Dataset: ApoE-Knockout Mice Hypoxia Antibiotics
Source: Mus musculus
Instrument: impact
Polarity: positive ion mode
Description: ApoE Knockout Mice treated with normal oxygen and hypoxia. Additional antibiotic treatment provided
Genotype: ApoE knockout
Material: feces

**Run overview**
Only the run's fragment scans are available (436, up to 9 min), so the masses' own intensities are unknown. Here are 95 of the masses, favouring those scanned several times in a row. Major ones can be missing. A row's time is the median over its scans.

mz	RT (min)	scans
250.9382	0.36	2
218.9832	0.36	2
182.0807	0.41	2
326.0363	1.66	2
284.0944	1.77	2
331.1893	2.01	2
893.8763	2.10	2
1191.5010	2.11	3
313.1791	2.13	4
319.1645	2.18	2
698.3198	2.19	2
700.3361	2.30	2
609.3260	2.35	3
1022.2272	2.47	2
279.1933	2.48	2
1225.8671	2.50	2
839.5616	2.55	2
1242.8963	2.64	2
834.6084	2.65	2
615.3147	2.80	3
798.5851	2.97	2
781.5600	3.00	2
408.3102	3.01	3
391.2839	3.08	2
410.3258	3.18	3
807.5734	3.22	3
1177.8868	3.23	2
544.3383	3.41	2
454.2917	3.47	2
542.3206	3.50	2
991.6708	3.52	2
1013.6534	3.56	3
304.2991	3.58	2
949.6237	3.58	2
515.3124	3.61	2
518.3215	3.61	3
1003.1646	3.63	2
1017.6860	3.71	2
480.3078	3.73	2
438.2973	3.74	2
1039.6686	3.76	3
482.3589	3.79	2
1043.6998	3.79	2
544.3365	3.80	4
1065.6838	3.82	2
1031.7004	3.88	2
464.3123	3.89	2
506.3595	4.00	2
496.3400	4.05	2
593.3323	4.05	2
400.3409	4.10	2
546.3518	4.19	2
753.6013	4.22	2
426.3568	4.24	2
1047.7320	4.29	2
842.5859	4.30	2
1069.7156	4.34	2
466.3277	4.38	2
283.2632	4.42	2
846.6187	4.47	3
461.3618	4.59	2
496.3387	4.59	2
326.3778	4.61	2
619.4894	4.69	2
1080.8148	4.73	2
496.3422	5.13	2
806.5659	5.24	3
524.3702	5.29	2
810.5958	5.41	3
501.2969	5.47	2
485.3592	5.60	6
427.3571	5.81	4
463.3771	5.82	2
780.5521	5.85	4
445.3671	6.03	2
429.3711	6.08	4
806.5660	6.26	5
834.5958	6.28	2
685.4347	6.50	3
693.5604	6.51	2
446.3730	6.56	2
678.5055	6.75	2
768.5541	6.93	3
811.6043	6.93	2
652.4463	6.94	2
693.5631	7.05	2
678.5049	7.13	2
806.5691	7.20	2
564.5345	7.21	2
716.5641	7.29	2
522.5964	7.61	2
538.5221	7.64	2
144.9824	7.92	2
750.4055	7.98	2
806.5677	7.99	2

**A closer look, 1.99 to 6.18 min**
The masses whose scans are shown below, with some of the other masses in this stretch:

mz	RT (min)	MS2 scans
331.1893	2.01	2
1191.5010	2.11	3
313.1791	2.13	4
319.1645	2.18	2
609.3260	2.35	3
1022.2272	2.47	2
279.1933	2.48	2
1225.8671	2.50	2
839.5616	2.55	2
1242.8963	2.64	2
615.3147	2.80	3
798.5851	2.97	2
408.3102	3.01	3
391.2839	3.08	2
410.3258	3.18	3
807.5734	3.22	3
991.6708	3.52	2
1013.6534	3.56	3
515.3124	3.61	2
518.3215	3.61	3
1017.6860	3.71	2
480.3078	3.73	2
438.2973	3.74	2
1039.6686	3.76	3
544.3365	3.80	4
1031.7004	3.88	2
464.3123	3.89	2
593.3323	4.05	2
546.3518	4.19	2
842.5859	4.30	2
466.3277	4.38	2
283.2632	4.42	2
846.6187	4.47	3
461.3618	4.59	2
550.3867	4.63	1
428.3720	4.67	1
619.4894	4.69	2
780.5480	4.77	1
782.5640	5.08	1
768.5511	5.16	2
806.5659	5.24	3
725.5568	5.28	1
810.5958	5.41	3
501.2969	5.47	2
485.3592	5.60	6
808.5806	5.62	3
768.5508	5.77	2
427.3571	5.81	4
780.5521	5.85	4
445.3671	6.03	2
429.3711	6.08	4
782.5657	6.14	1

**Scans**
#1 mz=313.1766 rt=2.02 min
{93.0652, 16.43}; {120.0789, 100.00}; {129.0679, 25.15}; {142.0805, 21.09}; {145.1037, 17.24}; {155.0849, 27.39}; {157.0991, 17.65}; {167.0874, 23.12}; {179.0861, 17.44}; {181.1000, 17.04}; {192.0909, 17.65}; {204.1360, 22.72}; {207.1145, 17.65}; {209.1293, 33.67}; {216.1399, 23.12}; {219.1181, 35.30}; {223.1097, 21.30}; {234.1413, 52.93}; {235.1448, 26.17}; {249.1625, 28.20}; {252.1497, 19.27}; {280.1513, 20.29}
Formula: undetermined. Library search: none.

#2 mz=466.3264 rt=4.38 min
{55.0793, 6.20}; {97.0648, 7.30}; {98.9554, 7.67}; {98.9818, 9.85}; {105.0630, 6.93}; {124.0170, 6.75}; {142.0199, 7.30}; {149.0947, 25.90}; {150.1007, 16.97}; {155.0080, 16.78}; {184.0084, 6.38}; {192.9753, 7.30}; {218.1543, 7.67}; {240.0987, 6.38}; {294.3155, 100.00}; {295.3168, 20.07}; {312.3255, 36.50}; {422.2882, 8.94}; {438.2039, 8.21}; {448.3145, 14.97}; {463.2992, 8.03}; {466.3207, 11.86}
Probably LPE O-18:1, C23H48NO6P, as [M+H]+.
Assigned peaks: 97.0648 C6H9O+ | 149.0947 C10H13O+ | 240.0987 C8H19NO5P+ | 294.3155 C20H40N+ | 312.3255 C20H42NO+

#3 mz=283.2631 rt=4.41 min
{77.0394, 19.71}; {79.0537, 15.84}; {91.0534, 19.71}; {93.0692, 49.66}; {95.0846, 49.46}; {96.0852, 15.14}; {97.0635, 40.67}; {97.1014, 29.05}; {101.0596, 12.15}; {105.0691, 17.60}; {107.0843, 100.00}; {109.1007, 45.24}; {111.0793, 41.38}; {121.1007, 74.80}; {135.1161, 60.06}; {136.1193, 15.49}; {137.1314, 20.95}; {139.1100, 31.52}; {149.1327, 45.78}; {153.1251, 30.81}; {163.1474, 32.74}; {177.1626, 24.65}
Likely formula C18H34O2 ([M+H]+, ion C18H35O2+).
Assigned peaks: 79.0537 C6H7+ | 91.0534 C7H7+ | 93.0692 C7H9+ | 95.0846 C7H11+ | 97.0635 C6H9O+ | 97.1014 C7H13+ | 101.0596 C5H9O2+ | 105.0691 C8H9+ | 107.0843 C8H11+ | 109.1007 C8H13+ | 111.0793 C7H11O+ | 121.1007 C9H13+ | 135.1161 C10H15+ | 137.1314 C10H17+ | 149.1327 C11H17+

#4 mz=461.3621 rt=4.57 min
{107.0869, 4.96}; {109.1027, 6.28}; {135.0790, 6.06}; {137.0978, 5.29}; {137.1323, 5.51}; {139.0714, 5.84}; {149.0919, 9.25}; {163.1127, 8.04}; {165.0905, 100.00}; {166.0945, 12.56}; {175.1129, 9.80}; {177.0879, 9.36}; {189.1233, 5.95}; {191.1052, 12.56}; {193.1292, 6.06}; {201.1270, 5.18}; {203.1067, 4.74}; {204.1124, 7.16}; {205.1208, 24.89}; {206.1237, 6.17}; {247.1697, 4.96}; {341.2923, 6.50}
Likely formula C29H48O4 ([M+H]+, ion C29H49O4+).
Candidates, with the chance of each: 13'-carboxy-alpha-tocopherol, Cc1c(C)c2c(c(C)c1O)CCC(C)(CCCC(C)CCCC(C)CCCC(C)C(=O)O)O2 as [M+H]+ 0.40 | Cc1c(C)c2c(c(C)c1O)CCC(C)(CCCC(C)CCCC(C)(O)CCC(O)C(C)(C)O)O2 as [M+H-H2O]+ 0.06 | other 0.54
Assigned peaks: 135.0790 C9H11O+ | 137.1323 C10H17+ | 165.0905 C10H13O2+ | 191.1052 C12H15O2+ | 201.1270 C14H17O+ | 203.1067 C13H15O2+ | 205.1208 C13H17O2+

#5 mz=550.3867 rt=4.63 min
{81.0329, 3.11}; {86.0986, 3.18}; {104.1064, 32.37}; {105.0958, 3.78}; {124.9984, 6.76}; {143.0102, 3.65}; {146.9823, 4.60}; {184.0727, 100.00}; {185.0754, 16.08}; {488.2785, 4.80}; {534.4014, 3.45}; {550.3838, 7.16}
Tentatively the lipid LPC 20:1 (C28H56NO7P, [M+H]+). A better scan would help confirm this.
Assigned peaks: 104.1064 C5H14NO+ | 124.9984 C2H6O4P+ | 550.3838 C28H57NO7P+ (precursor)

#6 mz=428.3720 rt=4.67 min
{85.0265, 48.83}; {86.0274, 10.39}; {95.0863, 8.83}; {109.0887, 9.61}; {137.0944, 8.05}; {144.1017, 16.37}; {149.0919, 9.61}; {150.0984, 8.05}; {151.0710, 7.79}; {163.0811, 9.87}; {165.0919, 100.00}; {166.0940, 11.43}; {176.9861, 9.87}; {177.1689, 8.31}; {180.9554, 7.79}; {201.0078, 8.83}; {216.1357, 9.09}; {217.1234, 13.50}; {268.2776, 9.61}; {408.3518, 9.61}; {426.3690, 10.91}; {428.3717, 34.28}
Ion formula probably C25H50NO4+.

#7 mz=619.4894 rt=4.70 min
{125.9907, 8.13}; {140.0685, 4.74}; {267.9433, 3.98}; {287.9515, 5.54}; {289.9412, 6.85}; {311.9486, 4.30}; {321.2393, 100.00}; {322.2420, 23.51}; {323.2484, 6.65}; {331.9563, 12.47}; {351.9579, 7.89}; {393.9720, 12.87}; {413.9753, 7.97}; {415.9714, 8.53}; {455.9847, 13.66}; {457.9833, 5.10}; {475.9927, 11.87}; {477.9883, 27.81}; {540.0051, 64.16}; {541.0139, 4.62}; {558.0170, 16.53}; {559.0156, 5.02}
The ion is C36H68NaO6+. Some main peaks are unassigned, so the spectrum may be mixed.

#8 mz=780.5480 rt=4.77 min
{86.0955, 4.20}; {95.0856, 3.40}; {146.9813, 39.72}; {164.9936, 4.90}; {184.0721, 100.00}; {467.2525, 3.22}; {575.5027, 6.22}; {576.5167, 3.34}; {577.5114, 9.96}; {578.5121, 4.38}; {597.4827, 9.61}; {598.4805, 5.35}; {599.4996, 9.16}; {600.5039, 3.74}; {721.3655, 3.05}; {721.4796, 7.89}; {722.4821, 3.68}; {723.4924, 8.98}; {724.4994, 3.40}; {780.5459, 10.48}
Probably PC 36:5, C44H78NO8P, as [M+H]+. A better scan would help confirm this.
Assigned peaks: 86.0955 C5H12N+ | 164.9936 C4H6O5P+ | 575.5027 C37H67O4+ | 597.4827 C32H70O7P+ | 599.4996 C39H67O4+ | 721.4796 C41H70O8P+ loss of C3H9N | 723.4924 C41H72O8P+ loss of C3H7N | 780.5459 C44H79NO8P+ (precursor)

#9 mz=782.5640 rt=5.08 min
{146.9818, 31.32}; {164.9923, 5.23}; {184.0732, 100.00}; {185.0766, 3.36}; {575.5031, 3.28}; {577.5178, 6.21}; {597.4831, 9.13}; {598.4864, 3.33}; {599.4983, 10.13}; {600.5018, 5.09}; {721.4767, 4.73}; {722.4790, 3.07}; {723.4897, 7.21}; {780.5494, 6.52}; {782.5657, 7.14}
Ion formula probably C44H81NO8P+.
Assigned peaks: 577.5178 C37H69O4+ | 782.5657 C44H81NO8P+ (precursor)

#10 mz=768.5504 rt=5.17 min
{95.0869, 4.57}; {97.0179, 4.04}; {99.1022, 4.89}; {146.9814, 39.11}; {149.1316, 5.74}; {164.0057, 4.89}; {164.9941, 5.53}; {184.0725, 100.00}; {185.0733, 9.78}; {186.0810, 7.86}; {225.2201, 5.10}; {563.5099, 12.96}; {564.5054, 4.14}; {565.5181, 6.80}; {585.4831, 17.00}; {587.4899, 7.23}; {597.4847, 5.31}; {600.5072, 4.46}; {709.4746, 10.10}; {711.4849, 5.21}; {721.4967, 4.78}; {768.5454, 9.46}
Ion formula probably C43H79NO8P+.
Assigned peaks: 149.1316 C11H17+ | 164.9941 C4H6O5P+ | 225.2201 C15H29O+ | 565.5181 C36H69O4+ | 600.5072 C35H71NO4P+ | 768.5454 C43H79NO8P+ (precursor)

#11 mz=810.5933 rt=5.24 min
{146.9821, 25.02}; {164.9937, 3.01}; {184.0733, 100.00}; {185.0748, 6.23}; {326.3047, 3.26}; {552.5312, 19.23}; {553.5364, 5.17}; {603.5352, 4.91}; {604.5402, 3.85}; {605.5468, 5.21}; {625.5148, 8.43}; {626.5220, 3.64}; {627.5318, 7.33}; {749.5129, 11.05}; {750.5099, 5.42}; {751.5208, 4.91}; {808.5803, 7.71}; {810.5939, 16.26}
Ion formula probably C44H86NNaO8P+. A better scan would help confirm this.
Assigned peaks: 146.9821 C2H5NaO4P+ | 552.5312 C35H70NO3+ | 751.5208 C41H77NaO8P+ loss of C3H9N | 810.5939 C44H86NNaO8P+ (precursor)

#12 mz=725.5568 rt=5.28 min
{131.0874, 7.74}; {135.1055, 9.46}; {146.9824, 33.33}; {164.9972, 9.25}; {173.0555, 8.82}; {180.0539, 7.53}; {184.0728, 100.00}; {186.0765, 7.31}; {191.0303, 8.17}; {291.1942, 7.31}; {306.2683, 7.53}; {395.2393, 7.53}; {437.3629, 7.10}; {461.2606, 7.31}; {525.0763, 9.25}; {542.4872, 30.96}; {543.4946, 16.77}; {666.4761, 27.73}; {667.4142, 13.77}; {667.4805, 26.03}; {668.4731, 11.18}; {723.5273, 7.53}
Tentatively the lipid SM 36:4;O2 (C41H77N2O6P, [M+H]+).

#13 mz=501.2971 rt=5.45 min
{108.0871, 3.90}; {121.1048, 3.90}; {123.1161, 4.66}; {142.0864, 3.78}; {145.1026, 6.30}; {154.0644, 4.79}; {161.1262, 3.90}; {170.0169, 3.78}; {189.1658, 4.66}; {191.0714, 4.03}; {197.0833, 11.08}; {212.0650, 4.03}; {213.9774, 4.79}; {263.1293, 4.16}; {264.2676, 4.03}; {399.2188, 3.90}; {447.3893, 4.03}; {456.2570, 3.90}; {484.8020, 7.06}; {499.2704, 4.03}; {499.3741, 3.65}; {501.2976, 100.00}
Ion formula probably C31H42NaO4+. Another ion of the same compound would help confirm this.

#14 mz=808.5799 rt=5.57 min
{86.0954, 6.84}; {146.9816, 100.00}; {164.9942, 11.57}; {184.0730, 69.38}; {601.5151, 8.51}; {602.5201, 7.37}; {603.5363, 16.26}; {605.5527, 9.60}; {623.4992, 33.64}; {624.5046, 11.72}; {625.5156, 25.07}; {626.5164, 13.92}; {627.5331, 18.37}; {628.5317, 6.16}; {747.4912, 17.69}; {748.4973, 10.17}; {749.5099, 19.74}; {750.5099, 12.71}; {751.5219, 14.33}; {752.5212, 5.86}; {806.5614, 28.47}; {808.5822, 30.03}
Ion formula probably C44H84NNaO8P+.
Assigned peaks: 86.0954 C5H12N+ | 146.9816 C2H5NaO4P+ | 603.5363 C42H69NO+• | 627.5331 C41H71O4+ | 751.5219 C41H77NaO8P+ loss of C3H7N | 808.5822 C44H84NNaO8P+ (precursor)

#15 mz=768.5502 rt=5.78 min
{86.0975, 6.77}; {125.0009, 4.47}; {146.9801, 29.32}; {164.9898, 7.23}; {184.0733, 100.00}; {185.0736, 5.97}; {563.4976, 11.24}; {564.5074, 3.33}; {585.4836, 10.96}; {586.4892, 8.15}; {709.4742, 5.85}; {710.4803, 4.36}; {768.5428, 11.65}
Ion formula probably C43H79NO8P+. Likely class: Glycerophospholipids.
Assigned peaks: 585.4836 C38H65O4+ | 768.5428 C43H79NO8P+ (precursor)

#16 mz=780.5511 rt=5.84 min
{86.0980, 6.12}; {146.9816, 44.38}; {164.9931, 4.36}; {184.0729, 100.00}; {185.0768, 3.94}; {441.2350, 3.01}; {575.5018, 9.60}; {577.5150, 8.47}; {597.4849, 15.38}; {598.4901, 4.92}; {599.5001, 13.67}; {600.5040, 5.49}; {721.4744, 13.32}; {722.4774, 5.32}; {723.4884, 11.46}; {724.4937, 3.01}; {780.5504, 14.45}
Ion formula probably C42H80NNaO8P+.
Assigned peaks: 146.9816 C2H5NaO4P+ | 575.5018 C37H67O4+ | 721.4744 C39H71NaO8P+ loss of C3H9N | 723.4884 C39H73NaO8P+ loss of C3H7N | 780.5504 C42H80NNaO8P+ (precursor)

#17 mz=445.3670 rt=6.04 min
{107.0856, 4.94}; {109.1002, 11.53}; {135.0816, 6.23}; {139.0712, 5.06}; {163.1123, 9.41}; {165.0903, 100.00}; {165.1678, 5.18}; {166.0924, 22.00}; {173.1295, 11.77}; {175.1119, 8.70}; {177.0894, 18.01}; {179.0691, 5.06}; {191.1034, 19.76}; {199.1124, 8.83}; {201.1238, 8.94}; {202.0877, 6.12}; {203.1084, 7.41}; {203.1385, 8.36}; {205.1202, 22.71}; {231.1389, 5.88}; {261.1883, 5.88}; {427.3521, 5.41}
Likely formula C29H48O3 ([M+H]+, ion C29H49O3+).
Candidates for C29H48O3 [M+H]+, with the chance of each: Cc1c(C)c2c(c(C)c1O)CCC(C)(CCC1OC1(C)CCCC(C)CCCC(C)C)O2 (in silico) 0.05 | Cc1c(C)c2c(c(C)c1O)CC(=O)C(C)(CCCC(C)CCCC(C)CCCC(C)C)O2 0.04 | CC(=CC(O)CC1(C)CCc2c(C)c(O)c(C)c(C)c2O1)CCCC(C)CCCC(C)C (in silico) 0.03 | other 0.88
Assigned peaks: 107.0856 C8H11+ | 109.1002 C8H13+ | 165.0903 C10H13O2+ | 175.1119 C12H15O+ | 177.0894 C11H13O2+ | 179.0691 C10H11O3+

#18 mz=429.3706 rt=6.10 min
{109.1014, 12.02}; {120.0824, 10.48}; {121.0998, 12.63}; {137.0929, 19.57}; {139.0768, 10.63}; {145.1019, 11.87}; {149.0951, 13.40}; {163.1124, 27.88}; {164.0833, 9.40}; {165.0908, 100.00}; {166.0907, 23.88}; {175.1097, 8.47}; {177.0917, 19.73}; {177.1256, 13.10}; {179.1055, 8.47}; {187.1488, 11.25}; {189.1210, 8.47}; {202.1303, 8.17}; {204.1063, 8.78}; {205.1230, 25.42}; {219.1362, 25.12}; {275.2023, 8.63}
Small ions: 165.0908 C10H13O2+. Formula candidates: C29H49O2+, score 0.15. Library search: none.

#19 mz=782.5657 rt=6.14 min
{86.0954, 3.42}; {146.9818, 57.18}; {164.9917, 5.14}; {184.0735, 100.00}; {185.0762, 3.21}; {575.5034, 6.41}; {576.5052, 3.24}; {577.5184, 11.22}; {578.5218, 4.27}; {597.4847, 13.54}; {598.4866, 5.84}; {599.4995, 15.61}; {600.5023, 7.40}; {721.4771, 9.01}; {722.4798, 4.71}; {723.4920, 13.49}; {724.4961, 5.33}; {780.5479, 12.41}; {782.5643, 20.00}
Ion formula probably C42H82NNaO8P+.
Assigned peaks: 146.9818 C2H5NaO4P+ | 164.9917 C2H7NaO5P+ | 577.5184 C37H69O4+ | 723.4920 C39H73NaO8P+ loss of C3H9N | 782.5643 C42H82NNaO8P+ (precursor)

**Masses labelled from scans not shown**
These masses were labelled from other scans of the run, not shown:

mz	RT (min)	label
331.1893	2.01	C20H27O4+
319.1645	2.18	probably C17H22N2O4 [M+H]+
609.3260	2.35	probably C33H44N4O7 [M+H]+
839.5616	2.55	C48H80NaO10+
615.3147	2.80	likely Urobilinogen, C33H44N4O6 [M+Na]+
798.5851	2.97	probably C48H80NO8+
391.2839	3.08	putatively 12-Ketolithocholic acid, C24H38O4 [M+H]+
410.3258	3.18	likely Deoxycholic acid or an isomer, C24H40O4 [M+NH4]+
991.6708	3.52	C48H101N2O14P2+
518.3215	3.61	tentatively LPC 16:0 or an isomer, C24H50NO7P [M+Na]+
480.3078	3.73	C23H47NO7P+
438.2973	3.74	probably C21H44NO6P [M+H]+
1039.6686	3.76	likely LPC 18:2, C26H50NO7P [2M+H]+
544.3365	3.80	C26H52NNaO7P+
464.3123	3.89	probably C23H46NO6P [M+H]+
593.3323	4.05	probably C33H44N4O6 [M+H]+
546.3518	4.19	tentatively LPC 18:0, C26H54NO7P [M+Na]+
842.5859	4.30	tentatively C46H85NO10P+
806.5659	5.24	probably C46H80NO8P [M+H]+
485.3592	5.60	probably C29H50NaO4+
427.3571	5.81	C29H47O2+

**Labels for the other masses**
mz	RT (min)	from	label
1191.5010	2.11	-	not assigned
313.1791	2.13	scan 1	not assigned
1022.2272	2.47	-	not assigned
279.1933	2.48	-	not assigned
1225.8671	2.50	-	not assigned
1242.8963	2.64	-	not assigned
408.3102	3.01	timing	probably [M+NH4]+ of the molecule that gives 391.2839 (putatively 12-Ketolithocholic acid)
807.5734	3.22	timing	probably [2M+Na]+ of the molecule that gives 410.3258 (likely Deoxycholic acid or an isomer)
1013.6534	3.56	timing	probably [2M+Na]+ of the molecule that gives 518.3215 (tentatively LPC 16:0 or an isomer)
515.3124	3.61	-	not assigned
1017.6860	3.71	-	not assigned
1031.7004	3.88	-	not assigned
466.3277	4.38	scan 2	likely LPE O-18:1, C23H48NO6P [M+H]+
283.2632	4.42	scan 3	probably C18H34O2 [M+H]+
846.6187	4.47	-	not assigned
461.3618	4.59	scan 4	probably C29H48O4 [M+H]+
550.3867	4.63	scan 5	tentatively LPC 20:1, C28H56NO7P [M+H]+
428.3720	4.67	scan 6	tentatively C25H50NO4+
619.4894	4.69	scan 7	probably C36H68NaO6+ (the spectrum may be mixed)
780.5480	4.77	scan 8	likely PC 36:5, C44H78NO8P [M+H]+
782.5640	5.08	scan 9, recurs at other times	tentatively C44H81NO8P+ (perhaps background, or a peak's tail)
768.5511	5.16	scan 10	tentatively C43H79NO8P+
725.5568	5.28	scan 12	tentatively SM 36:4;O2, C41H77N2O6P [M+H]+
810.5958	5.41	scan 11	tentatively C44H86NNaO8P+
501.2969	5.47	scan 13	tentatively C31H42NaO4+
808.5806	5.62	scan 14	tentatively C44H84NNaO8P+
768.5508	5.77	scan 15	tentatively C43H79NO8P+
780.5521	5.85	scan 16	tentatively C42H80NNaO8P+
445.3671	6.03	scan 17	probably C29H48O3 [M+H]+
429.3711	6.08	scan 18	not assigned
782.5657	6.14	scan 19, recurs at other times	tentatively C42H82NNaO8P+ (perhaps background, or a peak's tail)

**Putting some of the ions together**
- At 3.08 min, 2 masses probably come from one molecule, putatively 12-Ketolithocholic acid (C24H38O4): 391.2839 [M+H]+ and 408.3102 [M+NH4]+.
- At 3.18 min, 2 masses probably come from one molecule, likely Deoxycholic acid or an isomer (C24H40O4): 410.3258 [M+NH4]+ and 807.5734 [2M+Na]+.
- At 3.61 min, 2 masses probably come from one molecule, tentatively LPC 16:0 or an isomer (C24H50NO7P): 518.3215 [M+Na]+ and 1013.6534 [2M+Na]+.